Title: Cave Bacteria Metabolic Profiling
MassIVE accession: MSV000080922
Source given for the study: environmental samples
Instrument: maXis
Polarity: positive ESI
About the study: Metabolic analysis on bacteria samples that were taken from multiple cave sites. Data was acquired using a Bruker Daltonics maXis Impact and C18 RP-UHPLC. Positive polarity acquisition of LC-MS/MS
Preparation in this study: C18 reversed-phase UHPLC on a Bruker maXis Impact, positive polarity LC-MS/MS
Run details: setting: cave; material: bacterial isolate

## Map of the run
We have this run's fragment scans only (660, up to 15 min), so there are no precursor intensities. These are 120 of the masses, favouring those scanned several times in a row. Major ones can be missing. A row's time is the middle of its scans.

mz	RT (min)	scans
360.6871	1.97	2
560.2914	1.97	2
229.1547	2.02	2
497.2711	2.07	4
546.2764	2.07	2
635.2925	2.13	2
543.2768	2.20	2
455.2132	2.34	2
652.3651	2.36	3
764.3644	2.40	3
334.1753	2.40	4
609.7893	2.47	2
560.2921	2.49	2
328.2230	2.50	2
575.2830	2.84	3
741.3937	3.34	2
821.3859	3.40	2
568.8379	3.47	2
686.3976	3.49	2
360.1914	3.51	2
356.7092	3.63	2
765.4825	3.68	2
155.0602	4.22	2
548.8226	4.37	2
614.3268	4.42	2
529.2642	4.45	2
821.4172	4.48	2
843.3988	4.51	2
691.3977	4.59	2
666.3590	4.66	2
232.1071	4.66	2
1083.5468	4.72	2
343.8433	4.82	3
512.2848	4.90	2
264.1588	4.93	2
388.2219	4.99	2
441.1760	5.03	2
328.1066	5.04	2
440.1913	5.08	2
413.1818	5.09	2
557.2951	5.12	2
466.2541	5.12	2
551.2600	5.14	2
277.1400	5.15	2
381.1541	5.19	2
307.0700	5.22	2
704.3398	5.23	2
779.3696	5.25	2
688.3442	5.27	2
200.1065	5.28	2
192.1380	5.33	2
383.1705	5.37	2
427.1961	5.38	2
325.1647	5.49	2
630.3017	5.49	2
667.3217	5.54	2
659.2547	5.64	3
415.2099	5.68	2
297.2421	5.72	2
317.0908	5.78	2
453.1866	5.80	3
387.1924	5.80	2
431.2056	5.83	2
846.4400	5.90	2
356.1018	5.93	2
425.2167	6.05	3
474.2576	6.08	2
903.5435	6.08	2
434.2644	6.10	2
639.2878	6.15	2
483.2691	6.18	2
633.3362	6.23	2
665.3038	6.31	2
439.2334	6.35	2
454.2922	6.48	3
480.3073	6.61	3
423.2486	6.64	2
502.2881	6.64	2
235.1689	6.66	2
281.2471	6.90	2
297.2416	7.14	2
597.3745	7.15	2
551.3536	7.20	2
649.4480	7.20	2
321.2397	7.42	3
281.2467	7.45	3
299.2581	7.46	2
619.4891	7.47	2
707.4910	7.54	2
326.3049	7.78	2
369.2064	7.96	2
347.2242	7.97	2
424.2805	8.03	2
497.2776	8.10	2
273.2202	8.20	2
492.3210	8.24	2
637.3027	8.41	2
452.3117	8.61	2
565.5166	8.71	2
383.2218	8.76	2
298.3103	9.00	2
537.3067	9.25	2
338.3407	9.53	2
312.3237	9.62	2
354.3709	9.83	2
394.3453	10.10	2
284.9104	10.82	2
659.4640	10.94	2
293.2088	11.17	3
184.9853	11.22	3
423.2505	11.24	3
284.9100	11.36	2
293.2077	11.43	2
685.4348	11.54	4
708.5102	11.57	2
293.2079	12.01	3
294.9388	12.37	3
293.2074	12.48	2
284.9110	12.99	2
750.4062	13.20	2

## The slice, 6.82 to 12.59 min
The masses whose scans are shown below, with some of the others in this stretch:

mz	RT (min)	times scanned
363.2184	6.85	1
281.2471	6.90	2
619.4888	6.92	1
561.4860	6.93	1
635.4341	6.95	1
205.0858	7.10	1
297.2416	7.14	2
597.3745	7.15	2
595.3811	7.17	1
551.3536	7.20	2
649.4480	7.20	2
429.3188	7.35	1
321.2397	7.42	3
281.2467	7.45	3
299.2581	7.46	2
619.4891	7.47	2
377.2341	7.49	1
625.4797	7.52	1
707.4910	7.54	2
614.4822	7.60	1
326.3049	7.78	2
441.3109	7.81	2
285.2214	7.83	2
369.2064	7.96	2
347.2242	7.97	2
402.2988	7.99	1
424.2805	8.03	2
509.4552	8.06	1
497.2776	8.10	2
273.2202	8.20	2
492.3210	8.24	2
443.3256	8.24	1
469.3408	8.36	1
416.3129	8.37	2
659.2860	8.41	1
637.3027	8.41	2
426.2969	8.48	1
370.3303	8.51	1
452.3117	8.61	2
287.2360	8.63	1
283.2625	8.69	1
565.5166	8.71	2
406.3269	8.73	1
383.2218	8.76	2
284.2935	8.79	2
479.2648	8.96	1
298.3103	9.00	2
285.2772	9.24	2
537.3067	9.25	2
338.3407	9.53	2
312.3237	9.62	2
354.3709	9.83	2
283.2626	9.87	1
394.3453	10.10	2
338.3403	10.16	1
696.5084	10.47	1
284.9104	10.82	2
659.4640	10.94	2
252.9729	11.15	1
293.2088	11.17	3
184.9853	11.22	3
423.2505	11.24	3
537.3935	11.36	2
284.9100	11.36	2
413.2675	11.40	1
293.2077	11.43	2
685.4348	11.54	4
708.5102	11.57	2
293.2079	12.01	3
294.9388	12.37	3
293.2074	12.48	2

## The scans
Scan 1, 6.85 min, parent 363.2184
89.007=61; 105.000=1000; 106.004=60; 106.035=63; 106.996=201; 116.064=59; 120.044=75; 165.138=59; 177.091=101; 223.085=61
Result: No confident formula. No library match.

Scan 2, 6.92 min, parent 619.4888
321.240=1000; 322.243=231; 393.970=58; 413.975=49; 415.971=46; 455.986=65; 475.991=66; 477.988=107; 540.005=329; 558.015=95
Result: Composition C36H68NaO6+; not identified further.

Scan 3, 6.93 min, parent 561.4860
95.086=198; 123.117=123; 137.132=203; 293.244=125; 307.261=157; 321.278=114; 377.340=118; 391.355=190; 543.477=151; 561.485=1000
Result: Best ion formula, uncertain: C36H65O4+. Class: Fatty Acyls. This scan alone may not settle the call.
Fragment ions:
561.485: C36H65O4+ precursor
543.477: C36H63O3+ (loss of H2O)
391.355: C26H47O2+ (loss of C10H18O2)
377.340: C25H45O2+ (loss of C11H20O2)
321.278: C21H37O2+
307.261: C20H35O2+
293.244: C19H33O2+
137.132: C10H17+
123.117: C9H15+
95.086: C7H11+

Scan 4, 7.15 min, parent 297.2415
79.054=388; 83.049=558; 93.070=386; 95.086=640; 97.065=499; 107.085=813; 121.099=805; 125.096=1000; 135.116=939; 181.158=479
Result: Composition C18H33O3+; not identified further.
Fragment ions:
181.158: C12H21O+ (loss of C6H12O2)
135.116: C10H15+ (loss of C8H18O3)
125.096: C8H13O+ (loss of C10H20O2)
107.085: C8H11+ (loss of C10H22O3)
97.065: C6H9O+
95.086: C7H11+
93.070: C7H9+
83.049: C5H7O+
79.054: C6H7+

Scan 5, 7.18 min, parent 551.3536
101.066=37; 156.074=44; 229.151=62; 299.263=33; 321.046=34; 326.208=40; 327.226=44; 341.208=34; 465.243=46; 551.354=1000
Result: Best ion formula, uncertain: C29H52NaO8+. Another ion of the same compound would help confirm this.

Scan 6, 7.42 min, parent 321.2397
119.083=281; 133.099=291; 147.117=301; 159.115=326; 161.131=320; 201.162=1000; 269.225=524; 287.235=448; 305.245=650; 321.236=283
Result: Best ion formula, uncertain: C20H33O3+. This scan alone may not settle the call.

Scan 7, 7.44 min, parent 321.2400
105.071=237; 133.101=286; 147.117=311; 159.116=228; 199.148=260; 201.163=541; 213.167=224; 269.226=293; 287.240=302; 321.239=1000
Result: Ion C18H34NaO3+, likely [M+Na]+ of C18H34O3; structure open. Another ion of the same compound would help confirm this.
Fragment ions:
321.239: C18H34NaO3+ precursor
147.117: C11H15+
133.101: C10H13+
105.071: C8H9+

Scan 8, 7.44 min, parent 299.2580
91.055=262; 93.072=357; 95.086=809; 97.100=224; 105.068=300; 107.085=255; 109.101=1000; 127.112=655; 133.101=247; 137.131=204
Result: Comes out with scan 7, and together they fit one molecule, C18H34O3, as [M+Na]+ there and [M+H]+ here. So this ion is probably C18H35O3+.
Fragment ions:
137.131: C10H17+ (loss of C8H18O3)
133.101: C10H13+
127.112: C8H15O+ (loss of C10H20O2)
109.101: C8H13+ (loss of C10H22O3)
107.085: C8H11+
97.100: C7H13+
95.086: C7H11+
91.055: C7H7+

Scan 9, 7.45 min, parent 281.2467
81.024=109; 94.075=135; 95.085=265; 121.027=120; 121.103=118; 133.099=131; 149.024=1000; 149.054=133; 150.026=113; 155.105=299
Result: Best ion formula, uncertain: C18H33O2+. Some main peaks are unassigned, so the spectrum may be mixed.

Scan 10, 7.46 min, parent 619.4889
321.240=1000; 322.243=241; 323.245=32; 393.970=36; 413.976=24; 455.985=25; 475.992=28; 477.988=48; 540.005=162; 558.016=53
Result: Appears at about the same time as scan 7, and together they fit one molecule, C18H34O3, as [M+Na]+ there and [2M+Na]+ here. That would make the ion C36H68NaO6+.

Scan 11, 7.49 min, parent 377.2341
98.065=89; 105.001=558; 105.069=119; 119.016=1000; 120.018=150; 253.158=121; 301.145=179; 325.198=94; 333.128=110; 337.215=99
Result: No confident formula. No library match.

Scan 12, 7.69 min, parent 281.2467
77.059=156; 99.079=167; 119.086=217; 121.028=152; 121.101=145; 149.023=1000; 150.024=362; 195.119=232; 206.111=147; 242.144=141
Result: Best ion formula, uncertain: C18H33O2+. This scan alone may not settle the call. Some main peaks are unassigned, so the spectrum may be mixed.

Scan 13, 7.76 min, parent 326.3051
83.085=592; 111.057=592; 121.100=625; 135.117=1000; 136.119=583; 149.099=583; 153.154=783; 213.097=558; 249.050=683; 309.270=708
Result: Best ion formula, uncertain: C20H40NO2+. Some main peaks are unassigned, so the spectrum may be mixed.

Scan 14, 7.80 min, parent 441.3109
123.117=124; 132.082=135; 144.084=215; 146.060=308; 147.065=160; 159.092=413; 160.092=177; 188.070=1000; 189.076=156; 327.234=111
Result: Ion C27H41N2O3+, likely [M+H]+ of C27H40N2O3; structure open. Class: Carboxylic acids and derivatives.
Fragment ions:
327.234: C22H31O2+ (loss of C5H10N2O)
188.070: C11H10NO2+
159.092: C10H11N2+
146.060: C9H8NO+
132.082: C9H10N+
123.117: C9H15+

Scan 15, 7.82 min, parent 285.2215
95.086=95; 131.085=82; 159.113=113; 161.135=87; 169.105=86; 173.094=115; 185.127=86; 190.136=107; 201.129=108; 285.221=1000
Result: Best ion formula, uncertain: C20H29O+.

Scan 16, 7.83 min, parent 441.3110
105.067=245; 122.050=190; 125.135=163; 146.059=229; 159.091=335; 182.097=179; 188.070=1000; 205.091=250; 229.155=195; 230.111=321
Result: Ion C27H41N2O3+, likely [M+H]+ of C27H40N2O3; structure open. Class: Carboxylic acids and derivatives. This scan alone may not settle the call.
Fragment ions:
229.155: C11H21N2O3+
188.070: C11H10NO2+
182.097: C13H12N+
159.091: C10H11N2+
146.059: C9H8NO+
105.067: C3H9N2O2+

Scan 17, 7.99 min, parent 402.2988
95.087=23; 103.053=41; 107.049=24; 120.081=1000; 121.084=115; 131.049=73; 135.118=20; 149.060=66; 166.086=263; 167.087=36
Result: Tentatively the lipid FA 16:1 amide of phenylalanine (C25H39NO3, [M+H]+).
Fragment ions:
166.086: C9H12NO2+
149.060: C9H9O2+
131.049: C9H7O+
120.081: C8H10N+
103.053: C8H7+

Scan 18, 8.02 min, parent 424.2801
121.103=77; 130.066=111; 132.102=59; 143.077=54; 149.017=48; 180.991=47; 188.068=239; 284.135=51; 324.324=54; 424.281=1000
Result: Appears at about the same time as scan 17, and together they fit one molecule, C25H39NO3, as [M+H]+ there and [M+Na]+ here. Tentatively the lipid FA 16:1 amide of phenylalanine (C25H39NO3, [M+Na]+). Another ion of the same compound would help confirm this.
Fragment ions:
424.281: C25H39NNaO3+ precursor
188.068: C9H11NNaO2+
132.102: C6H14NO2+
130.066: C9H8N+
121.103: C9H13+

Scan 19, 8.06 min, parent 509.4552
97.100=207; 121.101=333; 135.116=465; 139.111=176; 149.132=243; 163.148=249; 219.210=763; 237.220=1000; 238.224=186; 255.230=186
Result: Composition C32H61O4+; not identified further. Class: Fatty Acyls.
Fragment ions:
255.230: C16H31O2+
237.220: C16H29O+
219.210: C16H27+
163.148: C12H19+
149.132: C11H17+
139.111: C9H15O+
135.116: C10H15+
121.101: C9H13+
97.100: C7H13+

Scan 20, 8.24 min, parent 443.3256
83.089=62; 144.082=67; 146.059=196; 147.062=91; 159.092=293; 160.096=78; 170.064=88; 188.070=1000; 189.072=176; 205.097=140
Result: Level 3: C27H42N2O3 | [M+H]+ | C16:0 N-Acyl Tryptophan or isomer | CCCCCCCCCCCCCCCC(=O)NC(Cc1c[nH]c2ccccc12)C(=O)O The spectrum does not place double bonds or branches.
Fragment ions:
205.097: C11H13N2O2+
188.070: C11H10NO2+
159.092: C10H11N2+
146.059: C9H8NO+
144.082: C10H10N+

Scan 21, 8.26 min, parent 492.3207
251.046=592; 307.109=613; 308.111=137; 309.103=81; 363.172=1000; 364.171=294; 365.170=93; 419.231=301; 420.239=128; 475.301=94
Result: Best ion formula, uncertain: C30H42N3O3+.
Fragment ions:
475.301: C30H39N2O3+ (loss of NH3)
419.231: C26H31N2O3+ (loss of C4H11N)
363.172: C22H23N2O3+ (loss of C8H19N)
307.109: C18H15N2O3+ (loss of C12H27N)

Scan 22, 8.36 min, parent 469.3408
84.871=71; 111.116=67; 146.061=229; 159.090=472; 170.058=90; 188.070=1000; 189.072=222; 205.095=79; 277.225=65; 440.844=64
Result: Probably FA 18:1 amide of tryptophan, C29H44N2O3, as [M+H]+.
Fragment ions:
277.225: C17H29N2O+ (loss of C12H16O2)
205.095: C11H13N2O2+
188.070: C11H10NO2+
146.061: C9H8NO+
111.116: C8H15+

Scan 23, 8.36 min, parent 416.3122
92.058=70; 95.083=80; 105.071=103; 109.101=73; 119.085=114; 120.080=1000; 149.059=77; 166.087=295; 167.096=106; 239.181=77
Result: Best ion formula, uncertain: C26H42NO3+. Class: Carboxylic acids and derivatives.
Fragment ions:
239.181: C18H23+ (loss of C8H19NO3)
166.087: C9H12NO2+
149.059: C9H9O2+
120.080: C8H10N+
119.085: C9H11+
109.101: C8H13+
105.071: C8H9+

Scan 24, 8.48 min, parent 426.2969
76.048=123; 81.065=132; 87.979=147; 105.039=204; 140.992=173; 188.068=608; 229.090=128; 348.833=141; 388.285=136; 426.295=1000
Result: Composition C25H41NNaO3+; not identified further. Another ion of the same compound would help confirm this.

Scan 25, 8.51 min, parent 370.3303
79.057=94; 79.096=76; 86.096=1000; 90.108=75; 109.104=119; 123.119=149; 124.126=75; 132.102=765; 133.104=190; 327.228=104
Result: Composition C22H44NO3+; not identified further.
Fragment ions:
132.102: C6H14NO2+
86.096: C5H12N+

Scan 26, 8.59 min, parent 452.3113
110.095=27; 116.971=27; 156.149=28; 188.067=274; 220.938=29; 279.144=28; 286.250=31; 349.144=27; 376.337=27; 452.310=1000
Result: Composition C27H43NNaO3+; not identified further. Another ion of the same compound would help confirm this.
Fragment ions:
452.310: C27H43NNaO3+ precursor
188.067: C9H11NNaO2+

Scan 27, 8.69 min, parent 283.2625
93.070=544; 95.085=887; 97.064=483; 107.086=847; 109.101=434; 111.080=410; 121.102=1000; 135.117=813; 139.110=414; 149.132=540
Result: Composition C18H35O2+; not identified further.
Fragment ions:
149.132: C11H17+
139.110: C9H15O+ (loss of C9H20O)
135.117: C10H15+
121.102: C9H13+
111.080: C7H11O+ (loss of C11H24O)
109.101: C8H13+ (loss of C10H22O2)
107.086: C8H11+
97.064: C6H9O+ (loss of C12H26O)
95.085: C7H11+ (loss of C11H24O2)
93.070: C7H9+

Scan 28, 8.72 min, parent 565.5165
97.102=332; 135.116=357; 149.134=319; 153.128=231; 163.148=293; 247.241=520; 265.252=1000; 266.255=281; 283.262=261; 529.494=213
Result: Composition C36H69O4+; not identified further. Class: Fatty Acyls.
Fragment ions:
529.494: C36H65O2+ (loss of 2 H2O)
283.262: C18H35O2+
265.252: C18H33O+
247.241: C18H31+
163.148: C12H19+
153.128: C10H17O+
149.134: C11H17+
135.116: C10H15+
97.102: C7H13+

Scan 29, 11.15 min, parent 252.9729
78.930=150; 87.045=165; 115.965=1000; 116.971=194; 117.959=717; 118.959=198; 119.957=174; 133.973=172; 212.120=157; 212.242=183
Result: No confident formula. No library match.

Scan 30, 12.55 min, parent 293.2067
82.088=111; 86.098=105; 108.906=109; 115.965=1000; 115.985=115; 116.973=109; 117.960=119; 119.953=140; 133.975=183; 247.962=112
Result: Low-mass fragments fit 86.098 C5H12N+. No confident formula. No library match.

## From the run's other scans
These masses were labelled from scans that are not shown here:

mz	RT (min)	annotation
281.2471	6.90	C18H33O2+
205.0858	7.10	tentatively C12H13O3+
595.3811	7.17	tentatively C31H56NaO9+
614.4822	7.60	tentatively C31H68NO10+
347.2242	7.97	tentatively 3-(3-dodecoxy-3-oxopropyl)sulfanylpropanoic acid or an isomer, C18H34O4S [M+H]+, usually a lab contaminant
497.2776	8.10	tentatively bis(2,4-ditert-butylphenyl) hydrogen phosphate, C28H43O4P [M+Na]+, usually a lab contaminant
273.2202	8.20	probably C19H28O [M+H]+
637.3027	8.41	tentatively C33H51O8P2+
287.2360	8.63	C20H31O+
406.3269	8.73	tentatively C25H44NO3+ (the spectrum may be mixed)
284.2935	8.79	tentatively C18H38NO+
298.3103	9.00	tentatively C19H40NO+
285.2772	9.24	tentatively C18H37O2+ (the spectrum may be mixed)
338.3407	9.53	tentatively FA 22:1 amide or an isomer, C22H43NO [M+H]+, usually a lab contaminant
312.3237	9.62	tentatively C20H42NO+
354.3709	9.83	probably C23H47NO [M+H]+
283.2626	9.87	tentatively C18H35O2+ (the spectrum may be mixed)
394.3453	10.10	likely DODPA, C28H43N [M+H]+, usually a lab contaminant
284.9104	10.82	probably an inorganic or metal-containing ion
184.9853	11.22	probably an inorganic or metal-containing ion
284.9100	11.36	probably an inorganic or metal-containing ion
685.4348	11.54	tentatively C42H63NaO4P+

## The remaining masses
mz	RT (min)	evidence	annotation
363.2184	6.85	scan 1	not assigned
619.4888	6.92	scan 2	C36H68NaO6+
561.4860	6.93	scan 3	tentatively C36H65O4+
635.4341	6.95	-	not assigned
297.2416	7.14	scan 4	C18H33O3+
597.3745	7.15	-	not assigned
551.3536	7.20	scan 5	tentatively C29H52NaO8+
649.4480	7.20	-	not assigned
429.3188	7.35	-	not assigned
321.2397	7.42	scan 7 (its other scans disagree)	probably C18H34O3 [M+Na]+
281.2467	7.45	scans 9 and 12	tentatively C18H33O2+ (the spectrum may be mixed)
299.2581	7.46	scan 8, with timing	probably [M+H]+ of the molecule that gives 321.2397 (C18H34O3)
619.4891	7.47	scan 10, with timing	probably [2M+Na]+ of the molecule that gives 321.2397 (C18H34O3)
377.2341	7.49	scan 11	not assigned
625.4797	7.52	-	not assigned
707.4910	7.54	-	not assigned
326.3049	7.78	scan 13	tentatively C20H40NO2+ (the spectrum may be mixed)
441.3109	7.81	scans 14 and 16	probably C27H40N2O3 [M+H]+
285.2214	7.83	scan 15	tentatively C20H29O+
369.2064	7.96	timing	probably [M+Na]+ of the molecule that gives 347.2242 (C18H34O4S), usually a lab contaminant
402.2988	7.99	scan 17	tentatively FA 16:1 amide of phenylalanine, C25H39NO3 [M+H]+
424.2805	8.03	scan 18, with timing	probably [M+Na]+ of the molecule that gives 402.2988 (tentatively FA 16:1 amide of phenylalanine)
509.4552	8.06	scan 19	C32H61O4+
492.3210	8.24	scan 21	tentatively C30H42N3O3+
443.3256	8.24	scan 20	tentatively C16:0 N-Acyl Tryptophan or an isomer, C27H42N2O3 [M+H]+
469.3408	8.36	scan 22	likely FA 18:1 amide of tryptophan, C29H44N2O3 [M+H]+
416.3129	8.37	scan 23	tentatively C26H42NO3+
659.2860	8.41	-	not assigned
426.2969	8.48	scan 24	probably C25H41NNaO3+
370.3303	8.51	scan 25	C22H44NO3+
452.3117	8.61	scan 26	probably C27H43NNaO3+
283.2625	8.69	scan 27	C18H35O2+
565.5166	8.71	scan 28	C36H69O4+
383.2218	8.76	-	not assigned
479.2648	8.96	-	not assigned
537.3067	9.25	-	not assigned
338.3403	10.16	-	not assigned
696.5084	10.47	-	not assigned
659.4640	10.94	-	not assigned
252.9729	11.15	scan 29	not assigned
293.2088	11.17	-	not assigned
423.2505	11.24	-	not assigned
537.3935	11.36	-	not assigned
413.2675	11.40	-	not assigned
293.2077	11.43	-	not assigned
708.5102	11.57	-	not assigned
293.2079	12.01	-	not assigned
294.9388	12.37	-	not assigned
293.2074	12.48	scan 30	not assigned

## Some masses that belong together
- At 7.42 min, 3 masses probably come from one molecule, C18H34O3: 321.2397 [M+Na]+, 299.2581 [M+H]+ and 619.4891 [2M+Na]+.
- At 7.97 min, 2 masses probably come from one molecule, tentatively 3-(3-dodecoxy-3-oxopropyl)sulfanylpropanoic acid or an isomer (C18H34O4S), usually a lab contaminant: 347.2242 [M+H]+ and 369.2064 [M+Na]+.
- At 7.99 min, 2 masses probably come from one molecule, tentatively FA 16:1 amide of phenylalanine (C25H39NO3): 402.2988 [M+H]+ and 424.2805 [M+Na]+.